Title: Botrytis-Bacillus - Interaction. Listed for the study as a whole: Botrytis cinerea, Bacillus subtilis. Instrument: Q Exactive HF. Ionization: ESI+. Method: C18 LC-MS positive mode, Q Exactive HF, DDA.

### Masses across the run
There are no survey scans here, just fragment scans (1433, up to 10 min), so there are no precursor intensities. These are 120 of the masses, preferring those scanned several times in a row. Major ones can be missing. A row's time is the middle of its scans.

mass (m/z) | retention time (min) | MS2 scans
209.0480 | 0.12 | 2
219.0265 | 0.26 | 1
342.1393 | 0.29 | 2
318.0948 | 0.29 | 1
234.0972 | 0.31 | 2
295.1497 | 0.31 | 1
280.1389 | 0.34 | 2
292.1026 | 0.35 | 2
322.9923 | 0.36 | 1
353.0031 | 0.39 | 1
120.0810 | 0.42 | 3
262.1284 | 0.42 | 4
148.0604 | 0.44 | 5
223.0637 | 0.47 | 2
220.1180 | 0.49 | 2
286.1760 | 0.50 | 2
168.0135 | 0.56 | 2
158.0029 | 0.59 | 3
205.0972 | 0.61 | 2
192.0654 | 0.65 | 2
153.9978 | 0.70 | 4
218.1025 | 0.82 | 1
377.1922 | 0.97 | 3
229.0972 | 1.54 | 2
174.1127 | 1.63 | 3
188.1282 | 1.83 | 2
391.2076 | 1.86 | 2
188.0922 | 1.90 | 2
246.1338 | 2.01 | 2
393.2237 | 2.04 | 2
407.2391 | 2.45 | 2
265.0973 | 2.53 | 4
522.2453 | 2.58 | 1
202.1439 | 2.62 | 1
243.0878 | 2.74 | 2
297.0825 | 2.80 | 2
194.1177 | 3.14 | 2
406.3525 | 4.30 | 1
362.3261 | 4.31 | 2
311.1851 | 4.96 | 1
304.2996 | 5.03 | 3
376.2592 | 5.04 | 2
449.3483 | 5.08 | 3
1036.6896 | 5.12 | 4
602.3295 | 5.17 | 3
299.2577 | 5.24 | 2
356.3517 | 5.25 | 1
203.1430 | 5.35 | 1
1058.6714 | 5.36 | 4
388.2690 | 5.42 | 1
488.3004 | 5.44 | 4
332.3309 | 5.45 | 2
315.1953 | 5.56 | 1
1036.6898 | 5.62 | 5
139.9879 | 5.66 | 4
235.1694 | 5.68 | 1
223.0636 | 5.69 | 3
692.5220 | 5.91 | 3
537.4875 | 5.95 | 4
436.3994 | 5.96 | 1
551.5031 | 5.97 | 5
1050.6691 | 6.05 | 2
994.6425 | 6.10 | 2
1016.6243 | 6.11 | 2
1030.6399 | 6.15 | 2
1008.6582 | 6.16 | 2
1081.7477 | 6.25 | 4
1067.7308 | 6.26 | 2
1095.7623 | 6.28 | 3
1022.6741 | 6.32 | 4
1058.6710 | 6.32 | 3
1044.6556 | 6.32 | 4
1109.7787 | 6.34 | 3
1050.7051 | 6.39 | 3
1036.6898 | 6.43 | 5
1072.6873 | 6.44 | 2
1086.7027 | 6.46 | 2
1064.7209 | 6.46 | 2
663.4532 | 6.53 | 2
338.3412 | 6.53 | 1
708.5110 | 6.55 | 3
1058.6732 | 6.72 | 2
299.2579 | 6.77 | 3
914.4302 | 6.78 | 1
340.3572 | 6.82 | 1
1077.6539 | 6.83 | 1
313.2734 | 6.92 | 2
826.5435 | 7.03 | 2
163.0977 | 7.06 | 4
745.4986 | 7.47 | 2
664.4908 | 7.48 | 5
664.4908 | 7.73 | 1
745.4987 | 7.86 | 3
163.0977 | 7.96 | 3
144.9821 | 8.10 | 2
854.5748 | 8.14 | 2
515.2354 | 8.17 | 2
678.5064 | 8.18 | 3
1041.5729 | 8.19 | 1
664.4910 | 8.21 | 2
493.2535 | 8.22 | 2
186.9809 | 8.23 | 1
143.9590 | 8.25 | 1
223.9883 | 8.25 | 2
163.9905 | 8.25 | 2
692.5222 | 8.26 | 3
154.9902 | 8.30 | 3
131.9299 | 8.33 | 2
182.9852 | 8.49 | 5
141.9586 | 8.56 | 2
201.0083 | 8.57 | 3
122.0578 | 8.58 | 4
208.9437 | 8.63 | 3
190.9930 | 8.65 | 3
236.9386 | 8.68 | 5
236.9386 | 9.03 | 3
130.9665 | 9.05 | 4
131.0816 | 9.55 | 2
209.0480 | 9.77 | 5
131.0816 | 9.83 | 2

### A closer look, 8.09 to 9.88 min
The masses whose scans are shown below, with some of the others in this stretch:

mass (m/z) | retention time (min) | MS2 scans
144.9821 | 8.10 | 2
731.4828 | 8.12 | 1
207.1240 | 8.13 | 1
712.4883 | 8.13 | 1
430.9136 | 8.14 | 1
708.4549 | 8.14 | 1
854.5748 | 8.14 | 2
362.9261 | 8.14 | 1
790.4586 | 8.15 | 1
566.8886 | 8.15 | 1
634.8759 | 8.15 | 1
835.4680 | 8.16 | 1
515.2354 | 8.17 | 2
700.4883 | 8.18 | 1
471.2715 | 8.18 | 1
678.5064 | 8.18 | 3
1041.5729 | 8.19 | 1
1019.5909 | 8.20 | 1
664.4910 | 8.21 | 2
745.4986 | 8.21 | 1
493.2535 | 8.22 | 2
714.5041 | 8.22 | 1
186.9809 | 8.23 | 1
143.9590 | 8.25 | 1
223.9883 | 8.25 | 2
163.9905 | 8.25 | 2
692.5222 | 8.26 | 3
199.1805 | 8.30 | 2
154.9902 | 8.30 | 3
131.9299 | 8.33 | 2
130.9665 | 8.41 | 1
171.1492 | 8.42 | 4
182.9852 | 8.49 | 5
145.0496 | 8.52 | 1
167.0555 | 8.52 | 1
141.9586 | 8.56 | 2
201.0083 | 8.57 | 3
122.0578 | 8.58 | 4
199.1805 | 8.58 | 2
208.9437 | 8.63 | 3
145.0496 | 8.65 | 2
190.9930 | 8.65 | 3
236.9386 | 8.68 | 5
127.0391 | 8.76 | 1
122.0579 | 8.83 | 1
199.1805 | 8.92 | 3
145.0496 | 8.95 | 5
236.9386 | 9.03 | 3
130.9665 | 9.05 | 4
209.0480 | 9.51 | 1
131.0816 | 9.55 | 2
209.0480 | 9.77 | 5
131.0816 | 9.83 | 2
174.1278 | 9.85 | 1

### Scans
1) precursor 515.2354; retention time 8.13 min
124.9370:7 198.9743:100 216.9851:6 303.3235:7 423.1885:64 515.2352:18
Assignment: Precursor ion composition C22H45O7P2S+; no structure assigned.
Peaks: 515.2352 = precursor | 423.1885 = C19H37O4P2S+ | 216.9851 = C4H11O4P2S+ | 198.9743 = C4H9O3P2S+

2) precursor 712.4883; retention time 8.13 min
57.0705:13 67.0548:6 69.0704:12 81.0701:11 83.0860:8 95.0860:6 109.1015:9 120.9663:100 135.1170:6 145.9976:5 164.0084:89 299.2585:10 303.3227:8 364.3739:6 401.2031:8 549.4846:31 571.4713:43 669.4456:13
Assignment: Ion formula C37H72NNaO8P+; adduct and structure open. Class: Glycerophospholipids.
Peaks: 669.4456 = C35H67NaO8P+ | 571.4713 = C35H64NaO4+ | 549.4846 = C33H66NaO4+ | 299.2585 = C18H35O3+ | 164.0084 = C2H8NNaO4P+ | 145.9976 = C2H6NNaO3P+ | 135.1170 = C10H15+ | 109.1015 = C8H13+ | 95.0860 = C7H11+ | 83.0860 = C6H11+ | 81.0701 = C6H9+ | 69.0704 = C5H9+ | 67.0548 = C5H7+ | 57.0705 = C4H9+

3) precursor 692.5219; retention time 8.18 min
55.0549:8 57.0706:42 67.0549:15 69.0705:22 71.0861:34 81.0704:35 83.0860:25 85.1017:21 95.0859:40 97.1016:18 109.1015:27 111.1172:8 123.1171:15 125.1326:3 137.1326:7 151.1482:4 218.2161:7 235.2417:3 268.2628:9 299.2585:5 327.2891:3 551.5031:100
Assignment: phosphatidylethanolamine; PE 32:0; C37H74NO8P; [M+H]+.
Peaks: 551.5031 = C35H67O4+ | 299.2585 = C18H35O3+ | 137.1326 = C10H17+ | 123.1171 = C9H15+ | 111.1172 = C8H15+ | 109.1015 = C8H13+ | 97.1016 = C7H13+ | 95.0859 = C7H11+ | 85.1017 = C6H13+ | 83.0860 = C6H11+ | 81.0704 = C6H9+ | 71.0861 = C5H11+ | 69.0705 = C5H9+ | 67.0549 = C5H7+ | 57.0706 = C4H9+ | 55.0549 = C4H7+

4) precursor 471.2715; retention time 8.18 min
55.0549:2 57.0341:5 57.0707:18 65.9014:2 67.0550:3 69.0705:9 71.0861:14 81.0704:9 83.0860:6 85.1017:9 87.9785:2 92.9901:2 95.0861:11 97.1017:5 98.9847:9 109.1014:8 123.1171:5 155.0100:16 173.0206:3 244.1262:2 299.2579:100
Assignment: [M+H]+ of LPG 15:0, C21H43O9P.
Peaks: 299.2579 = C18H35O3+ | 155.0100 = C3H8O5P+ | 123.1171 = C9H15+ | 109.1014 = C8H13+ | 98.9847 = H4O4P+ | 97.1017 = C7H13+ | 95.0861 = C7H11+ | 85.1017 = C6H13+ | 83.0860 = C6H11+ | 81.0704 = C6H9+ | 71.0861 = C5H11+ | 69.0705 = C5H9+ | 57.0707 = C4H9+ | 57.0341 = C3H5O+

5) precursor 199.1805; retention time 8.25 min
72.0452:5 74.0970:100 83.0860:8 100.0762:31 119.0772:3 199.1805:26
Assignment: Ion C11H23N2O+, likely [M+H]+ of C11H22N2O; structure open. Class: Organic carbonic acids and derivatives.
Candidates for C11H22N2O [M+H]+, with the chance of each: 0.20 3-cyclohexyl-1,1-diethylurea, CCN(CC)C(=O)NC1CCCCC1 | 0.80 something else
Peaks: 199.1805 = precursor | 100.0762 = C5H10NO+ | 83.0860 = C6H11+ | 74.0970 = C4H12N+ | 72.0452 = C3H6NO+

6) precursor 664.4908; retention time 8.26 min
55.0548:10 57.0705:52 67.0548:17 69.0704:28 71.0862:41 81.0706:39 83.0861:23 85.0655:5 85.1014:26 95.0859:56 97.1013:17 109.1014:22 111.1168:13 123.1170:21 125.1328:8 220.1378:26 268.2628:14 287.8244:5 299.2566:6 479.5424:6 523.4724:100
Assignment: Fragments are those of a phosphatidylethanolamine. Mass fits PE 30:0, C35H70NO8P, as [M+H]+.
Peaks: 523.4724 = C33H63O4+ | 125.1328 = C9H17+ | 123.1170 = C9H15+ | 111.1168 = C8H15+ | 109.1014 = C8H13+ | 97.1013 = C7H13+ | 95.0859 = C7H11+ | 85.1014 = C6H13+ | 85.0655 = C5H9O+ | 83.0861 = C6H11+ | 81.0706 = C6H9+ | 71.0862 = C5H11+ | 69.0704 = C5H9+ | 67.0548 = C5H7+ | 57.0705 = C4H9+ | 55.0548 = C4H7+

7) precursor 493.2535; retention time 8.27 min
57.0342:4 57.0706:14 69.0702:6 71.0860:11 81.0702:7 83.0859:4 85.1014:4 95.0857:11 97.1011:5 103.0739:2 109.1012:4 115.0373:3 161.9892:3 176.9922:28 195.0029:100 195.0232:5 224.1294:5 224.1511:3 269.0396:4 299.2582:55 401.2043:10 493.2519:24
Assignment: Elutes with scan 4, and together they fit one molecule, C21H43O9P, as [M+H]+ there and [M+Na]+ here. [M+Na]+ of LPG 15:0, C21H43O9P.
Peaks: 493.2519 = precursor | 299.2582 = C18H35O3+ | 269.0396 = C6H15NaO8P+ | 195.0029 = C3H9NaO6P+ | 176.9922 = C3H7NaO5P+ | 109.1012 = C8H13+ | 97.1011 = C7H13+ | 95.0857 = C7H11+ | 85.1014 = C6H13+ | 83.0859 = C6H11+ | 81.0702 = C6H9+ | 71.0860 = C5H11+ | 69.0702 = C5H9+ | 57.0706 = C4H9+

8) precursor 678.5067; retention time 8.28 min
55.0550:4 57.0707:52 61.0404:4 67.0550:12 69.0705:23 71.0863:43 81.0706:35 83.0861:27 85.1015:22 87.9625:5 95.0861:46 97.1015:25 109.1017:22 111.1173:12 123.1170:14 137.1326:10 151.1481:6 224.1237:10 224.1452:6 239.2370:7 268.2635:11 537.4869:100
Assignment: phosphatidylethanolamine; PE 31:0; C36H72NO8P; [M+H]+. Only the total of carbons and double bonds is known.
Peaks: 537.4869 = C34H65O4+ | 268.2635 = C17H34NO+ | 239.2370 = C16H31O+ | 151.1481 = C11H19+ | 137.1326 = C10H17+ | 123.1170 = C9H15+ | 111.1173 = C8H15+ | 109.1017 = C8H13+ | 97.1015 = C7H13+ | 95.0861 = C7H11+ | 85.1015 = C6H13+ | 83.0861 = C6H11+ | 81.0706 = C6H9+ | 71.0863 = C5H11+ | 69.0705 = C5H9+ | 67.0550 = C5H7+ | 57.0707 = C4H9+ | 55.0550 = C4H7+

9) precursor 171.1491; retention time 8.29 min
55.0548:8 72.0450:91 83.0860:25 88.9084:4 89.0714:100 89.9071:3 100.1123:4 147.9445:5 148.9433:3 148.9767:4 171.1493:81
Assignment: Ion C9H19N2O+, likely [M+H]+ of C9H18N2O; structure open.
Candidates for C9H18N2O [M+H]+, with the chance of each: 0.28 3-Cyclohexyl-1,1-dimethylurea, CN(C)C(=O)NC1CCCCC1 | 0.72 something else
Peaks: 171.1493 = precursor | 89.0714 = C3H9N2O+ | 83.0860 = C6H11+ | 72.0450 = C3H6NO+ | 55.0548 = C4H7+

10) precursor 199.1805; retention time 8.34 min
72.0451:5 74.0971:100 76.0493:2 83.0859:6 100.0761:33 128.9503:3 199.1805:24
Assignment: Ion C11H23N2O+, likely [M+H]+ of C11H22N2O; structure open.
Candidates for C11H22N2O [M+H]+, with the chance of each: 0.20 3-cyclohexyl-1,1-diethylurea, CCN(CC)C(=O)NC1CCCCC1 | 0.80 something else
Peaks: 199.1805 = precursor | 100.0761 = C5H10NO+ | 83.0859 = C6H11+ | 74.0971 = C4H12N+ | 72.0451 = C3H6NO+

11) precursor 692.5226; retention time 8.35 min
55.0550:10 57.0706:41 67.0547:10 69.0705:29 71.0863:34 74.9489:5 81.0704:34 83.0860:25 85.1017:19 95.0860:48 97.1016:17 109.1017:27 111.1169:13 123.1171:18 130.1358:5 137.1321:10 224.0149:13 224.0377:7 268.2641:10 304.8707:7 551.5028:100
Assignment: [M+H]+ of PE 32:0, C37H74NO8P (rule-based lipid annotation).
Peaks: 551.5028 = C35H67O4+ | 268.2641 = C17H34NO+ | 137.1321 = C10H17+ | 123.1171 = C9H15+ | 111.1169 = C8H15+ | 109.1017 = C8H13+ | 97.1016 = C7H13+ | 95.0860 = C7H11+ | 85.1017 = C6H13+ | 83.0860 = C6H11+ | 81.0704 = C6H9+ | 71.0863 = C5H11+ | 69.0705 = C5H9+ | 67.0547 = C5H7+ | 57.0706 = C4H9+ | 55.0550 = C4H7+

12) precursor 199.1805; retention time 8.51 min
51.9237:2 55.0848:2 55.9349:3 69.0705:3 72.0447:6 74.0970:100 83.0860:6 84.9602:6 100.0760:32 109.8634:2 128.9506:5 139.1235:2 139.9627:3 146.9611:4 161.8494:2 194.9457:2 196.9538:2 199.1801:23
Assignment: Ion C11H23N2O+, likely [M+H]+ of C11H22N2O; structure open. Class: Organic carbonic acids and derivatives.
Candidates for C11H22N2O [M+H]+, with the chance of each: 0.20 3-cyclohexyl-1,1-diethylurea, CCN(CC)C(=O)NC1CCCCC1 | 0.80 something else
Peaks: 199.1801 = precursor | 100.0760 = C5H10NO+ | 83.0860 = C6H11+ | 74.0970 = C4H12N+ | 72.0447 = C3H6NO+

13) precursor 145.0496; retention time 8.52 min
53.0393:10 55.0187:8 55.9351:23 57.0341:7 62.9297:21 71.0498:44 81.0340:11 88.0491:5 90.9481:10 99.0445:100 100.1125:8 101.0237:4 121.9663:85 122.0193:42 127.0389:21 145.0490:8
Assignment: Ion formula C6H9O4+; adduct and structure open. Possibly formed in the source.
Peaks: 145.0490 = precursor | 127.0389 = C6H7O3+ | 101.0237 = C4H5O3+ | 99.0445 = C5H7O2+ | 81.0340 = C5H5O+ | 71.0498 = C4H7O+ | 57.0341 = C3H5O+ | 55.0187 = C3H3O+ | 53.0393 = C4H5+

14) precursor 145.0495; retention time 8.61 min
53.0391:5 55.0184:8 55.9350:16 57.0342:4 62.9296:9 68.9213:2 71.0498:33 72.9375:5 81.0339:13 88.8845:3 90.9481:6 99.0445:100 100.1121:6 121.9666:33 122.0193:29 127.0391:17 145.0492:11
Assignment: Ion formula C6H9O4+; adduct and structure open. Possibly formed in the source.
Peaks: 145.0492 = precursor | 127.0391 = C6H7O3+ | 99.0445 = C5H7O2+ | 81.0339 = C5H5O+ | 71.0498 = C4H7O+ | 55.0184 = C3H3O+ | 53.0391 = C4H5+

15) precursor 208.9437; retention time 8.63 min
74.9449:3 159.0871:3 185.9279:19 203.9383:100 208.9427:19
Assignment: Likely inorganic or metal-containing ion. A better scan would help confirm this.

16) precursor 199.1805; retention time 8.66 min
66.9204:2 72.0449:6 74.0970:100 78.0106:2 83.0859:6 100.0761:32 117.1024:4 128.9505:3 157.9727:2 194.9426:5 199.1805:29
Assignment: Ion C11H23N2O+, likely [M+H]+ of C11H22N2O; structure open. Class: Organic carbonic acids and derivatives.
Candidates for C11H22N2O [M+H]+, with the chance of each: 0.20 3-cyclohexyl-1,1-diethylurea, CCN(CC)C(=O)NC1CCCCC1 | 0.80 something else
Peaks: 199.1805 = precursor | 100.0761 = C5H10NO+ | 83.0859 = C6H11+ | 74.0970 = C4H12N+ | 72.0449 = C3H6NO+

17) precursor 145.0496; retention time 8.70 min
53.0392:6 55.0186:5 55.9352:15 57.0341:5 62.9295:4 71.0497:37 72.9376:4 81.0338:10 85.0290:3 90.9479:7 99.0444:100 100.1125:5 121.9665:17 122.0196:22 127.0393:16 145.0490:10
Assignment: Ion formula C6H9O4+; adduct and structure open. Possibly formed in the source.
Peaks: 145.0490 = precursor | 127.0393 = C6H7O3+ | 99.0444 = C5H7O2+ | 81.0338 = C5H5O+ | 71.0497 = C4H7O+ | 57.0341 = C3H5O+ | 55.0186 = C3H3O+ | 53.0392 = C4H5+

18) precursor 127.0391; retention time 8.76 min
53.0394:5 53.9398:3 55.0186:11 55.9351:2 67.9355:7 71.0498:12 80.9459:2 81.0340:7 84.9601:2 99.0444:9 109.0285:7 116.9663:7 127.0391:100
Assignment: Ion formula C6H7O3+; adduct and structure open.
Peaks: 127.0391 = precursor | 109.0285 = C6H5O2+ | 99.0444 = C5H7O2+ | 81.0340 = C5H5O+ | 71.0498 = C4H7O+ | 55.0186 = C3H3O+ | 53.0394 = C4H5+

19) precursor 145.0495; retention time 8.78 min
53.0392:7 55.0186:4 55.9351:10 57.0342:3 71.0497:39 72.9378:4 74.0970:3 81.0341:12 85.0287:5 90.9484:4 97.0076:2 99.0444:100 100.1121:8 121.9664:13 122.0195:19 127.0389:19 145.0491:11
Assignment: Ion formula C6H9O4+; adduct and structure open. Possibly formed in the source.
Peaks: 145.0491 = precursor | 127.0389 = C6H7O3+ | 99.0444 = C5H7O2+ | 85.0287 = C4H5O2+ | 81.0341 = C5H5O+ | 71.0497 = C4H7O+ | 55.0186 = C3H3O+ | 53.0392 = C4H5+

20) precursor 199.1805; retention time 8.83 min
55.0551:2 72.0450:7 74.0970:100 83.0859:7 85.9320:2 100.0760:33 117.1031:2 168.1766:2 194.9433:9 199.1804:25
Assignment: Ion C11H23N2O+, likely [M+H]+ of C11H22N2O; structure open.
Candidates for C11H22N2O [M+H]+, with the chance of each: 0.20 3-cyclohexyl-1,1-diethylurea, CCN(CC)C(=O)NC1CCCCC1 | 0.80 something else
Peaks: 199.1804 = precursor | 100.0760 = C5H10NO+ | 83.0859 = C6H11+ | 74.0970 = C4H12N+ | 72.0450 = C3H6NO+

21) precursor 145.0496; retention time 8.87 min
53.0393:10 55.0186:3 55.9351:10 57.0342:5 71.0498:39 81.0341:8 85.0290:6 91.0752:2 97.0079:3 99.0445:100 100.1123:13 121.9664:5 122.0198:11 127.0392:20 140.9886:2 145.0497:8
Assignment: Ion formula C6H9O4+; adduct and structure open. Possibly formed in the source.
Peaks: 145.0497 = precursor | 127.0392 = C6H7O3+ | 99.0445 = C5H7O2+ | 85.0290 = C4H5O2+ | 81.0341 = C5H5O+ | 71.0498 = C4H7O+ | 57.0342 = C3H5O+ | 53.0393 = C4H5+

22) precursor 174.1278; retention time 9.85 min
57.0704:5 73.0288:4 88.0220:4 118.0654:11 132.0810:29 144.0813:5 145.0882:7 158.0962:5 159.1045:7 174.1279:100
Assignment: Likely 2,2,4-Trimethyl-1,2-dihydroquinoline, CC1=CC(C)(C)Nc2ccccc21 (C12H15N, [M+H]+). Class: Quinolines and derivatives. A better scan would help confirm this.
Candidates for C12H15N [M+H]+, with the chance of each: 0.83 2,2,4-Trimethyl-1,2-dihydroquinoline, CC1=CC(C)(C)Nc2ccccc21 | 0.17 something else
Peaks: 174.1279 = precursor | 159.1045 = C11H13N+• | 158.0962 = C11H12N+ | 145.0882 = C10H11N+• | 144.0813 = C10H10N+ | 132.0810 = C9H10N+ | 118.0654 = C8H8N+ | 57.0704 = C4H9+

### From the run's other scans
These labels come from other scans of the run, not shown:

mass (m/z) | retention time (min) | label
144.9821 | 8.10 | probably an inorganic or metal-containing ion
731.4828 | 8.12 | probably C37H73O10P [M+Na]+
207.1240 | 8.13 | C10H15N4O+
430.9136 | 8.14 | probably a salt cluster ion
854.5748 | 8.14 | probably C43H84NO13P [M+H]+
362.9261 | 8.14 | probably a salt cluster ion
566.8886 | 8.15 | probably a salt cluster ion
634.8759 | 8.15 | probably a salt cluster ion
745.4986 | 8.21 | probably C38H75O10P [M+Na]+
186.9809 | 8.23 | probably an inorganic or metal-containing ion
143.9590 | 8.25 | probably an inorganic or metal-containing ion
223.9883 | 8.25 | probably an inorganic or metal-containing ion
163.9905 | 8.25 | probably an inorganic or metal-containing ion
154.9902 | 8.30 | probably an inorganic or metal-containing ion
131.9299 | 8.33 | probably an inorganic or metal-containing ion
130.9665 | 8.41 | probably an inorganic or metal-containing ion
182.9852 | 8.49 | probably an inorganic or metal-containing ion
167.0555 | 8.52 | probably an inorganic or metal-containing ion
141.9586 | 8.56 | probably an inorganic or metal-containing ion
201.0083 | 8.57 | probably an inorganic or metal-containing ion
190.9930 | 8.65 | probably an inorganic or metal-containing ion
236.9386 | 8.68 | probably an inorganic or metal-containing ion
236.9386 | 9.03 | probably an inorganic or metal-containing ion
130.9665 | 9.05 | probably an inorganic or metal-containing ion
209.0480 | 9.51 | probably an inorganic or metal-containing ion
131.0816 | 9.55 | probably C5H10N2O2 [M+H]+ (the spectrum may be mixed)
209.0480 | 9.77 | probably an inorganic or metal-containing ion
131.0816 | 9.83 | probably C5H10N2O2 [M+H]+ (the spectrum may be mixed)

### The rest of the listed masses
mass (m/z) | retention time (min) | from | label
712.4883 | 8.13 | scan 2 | C37H72NNaO8P+
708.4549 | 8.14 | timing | probably [M+2Na-H]+ of the molecule that gives 664.4910 (PE 30:0)
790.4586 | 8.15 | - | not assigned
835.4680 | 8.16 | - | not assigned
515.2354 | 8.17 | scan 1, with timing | C22H45O7P2S+, though it may just be [M+2Na-H]+ of the molecule that gives 471.2715 (LPG 15:0)
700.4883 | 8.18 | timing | probably [M+Na]+ of the molecule that gives 678.5064 (PE 31:0)
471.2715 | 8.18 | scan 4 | LPG 15:0, C21H43O9P [M+H]+
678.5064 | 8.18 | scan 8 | PE 31:0, C36H72NO8P [M+H]+
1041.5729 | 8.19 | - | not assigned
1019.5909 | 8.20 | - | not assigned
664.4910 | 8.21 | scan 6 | PE 30:0, C35H70NO8P [M+H]+
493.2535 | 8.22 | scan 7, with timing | probably [M+Na]+ of the molecule that gives 471.2715 (LPG 15:0)
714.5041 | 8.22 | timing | probably [M+Na]+ of the molecule that gives 692.5222 (PE 32:0)
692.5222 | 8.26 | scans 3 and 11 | PE 32:0, C37H74NO8P [M+H]+
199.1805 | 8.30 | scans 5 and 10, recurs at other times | probably C11H22N2O [M+H]+ (perhaps background, or a peak's tail)
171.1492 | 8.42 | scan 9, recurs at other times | probably C9H18N2O [M+H]+ (perhaps background, or a peak's tail)
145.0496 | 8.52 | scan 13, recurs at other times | C6H9O4+ (perhaps background, or a peak's tail)
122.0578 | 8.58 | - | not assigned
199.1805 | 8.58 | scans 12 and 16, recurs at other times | probably C11H22N2O [M+H]+ (perhaps background, or a peak's tail)
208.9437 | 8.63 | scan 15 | probably an inorganic or metal-containing ion
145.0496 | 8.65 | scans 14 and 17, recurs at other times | C6H9O4+ (perhaps background, or a peak's tail)
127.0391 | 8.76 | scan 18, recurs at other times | C6H7O3+ (perhaps background, or a peak's tail)
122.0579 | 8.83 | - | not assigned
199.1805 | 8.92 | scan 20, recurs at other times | probably C11H22N2O [M+H]+ (perhaps background, or a peak's tail)
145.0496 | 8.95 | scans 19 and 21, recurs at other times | C6H9O4+ (perhaps background, or a peak's tail)
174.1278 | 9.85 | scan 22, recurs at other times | likely 2,2,4-Trimethyl-1,2-dihydroquinoline, C12H15N [M+H]+, usually a lab contaminant (perhaps background, or a peak's tail)

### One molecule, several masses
- At 8.18 min, 2 masses probably come from one molecule, LPG 15:0 (C21H43O9P): 471.2715 [M+H]+ and 493.2535 [M+Na]+.
- At 8.18 min, 2 masses probably come from one molecule, PE 31:0 (C36H72NO8P): 678.5064 [M+H]+ and 700.4883 [M+Na]+.
- At 8.21 min, 2 masses probably come from one molecule, PE 30:0 (C35H70NO8P): 664.4910 [M+H]+ and 708.4549 [M+2Na-H]+.
- At 8.26 min, 2 masses probably come from one molecule, PE 32:0 (C37H74NO8P): 692.5222 [M+H]+ and 714.5041 [M+Na]+.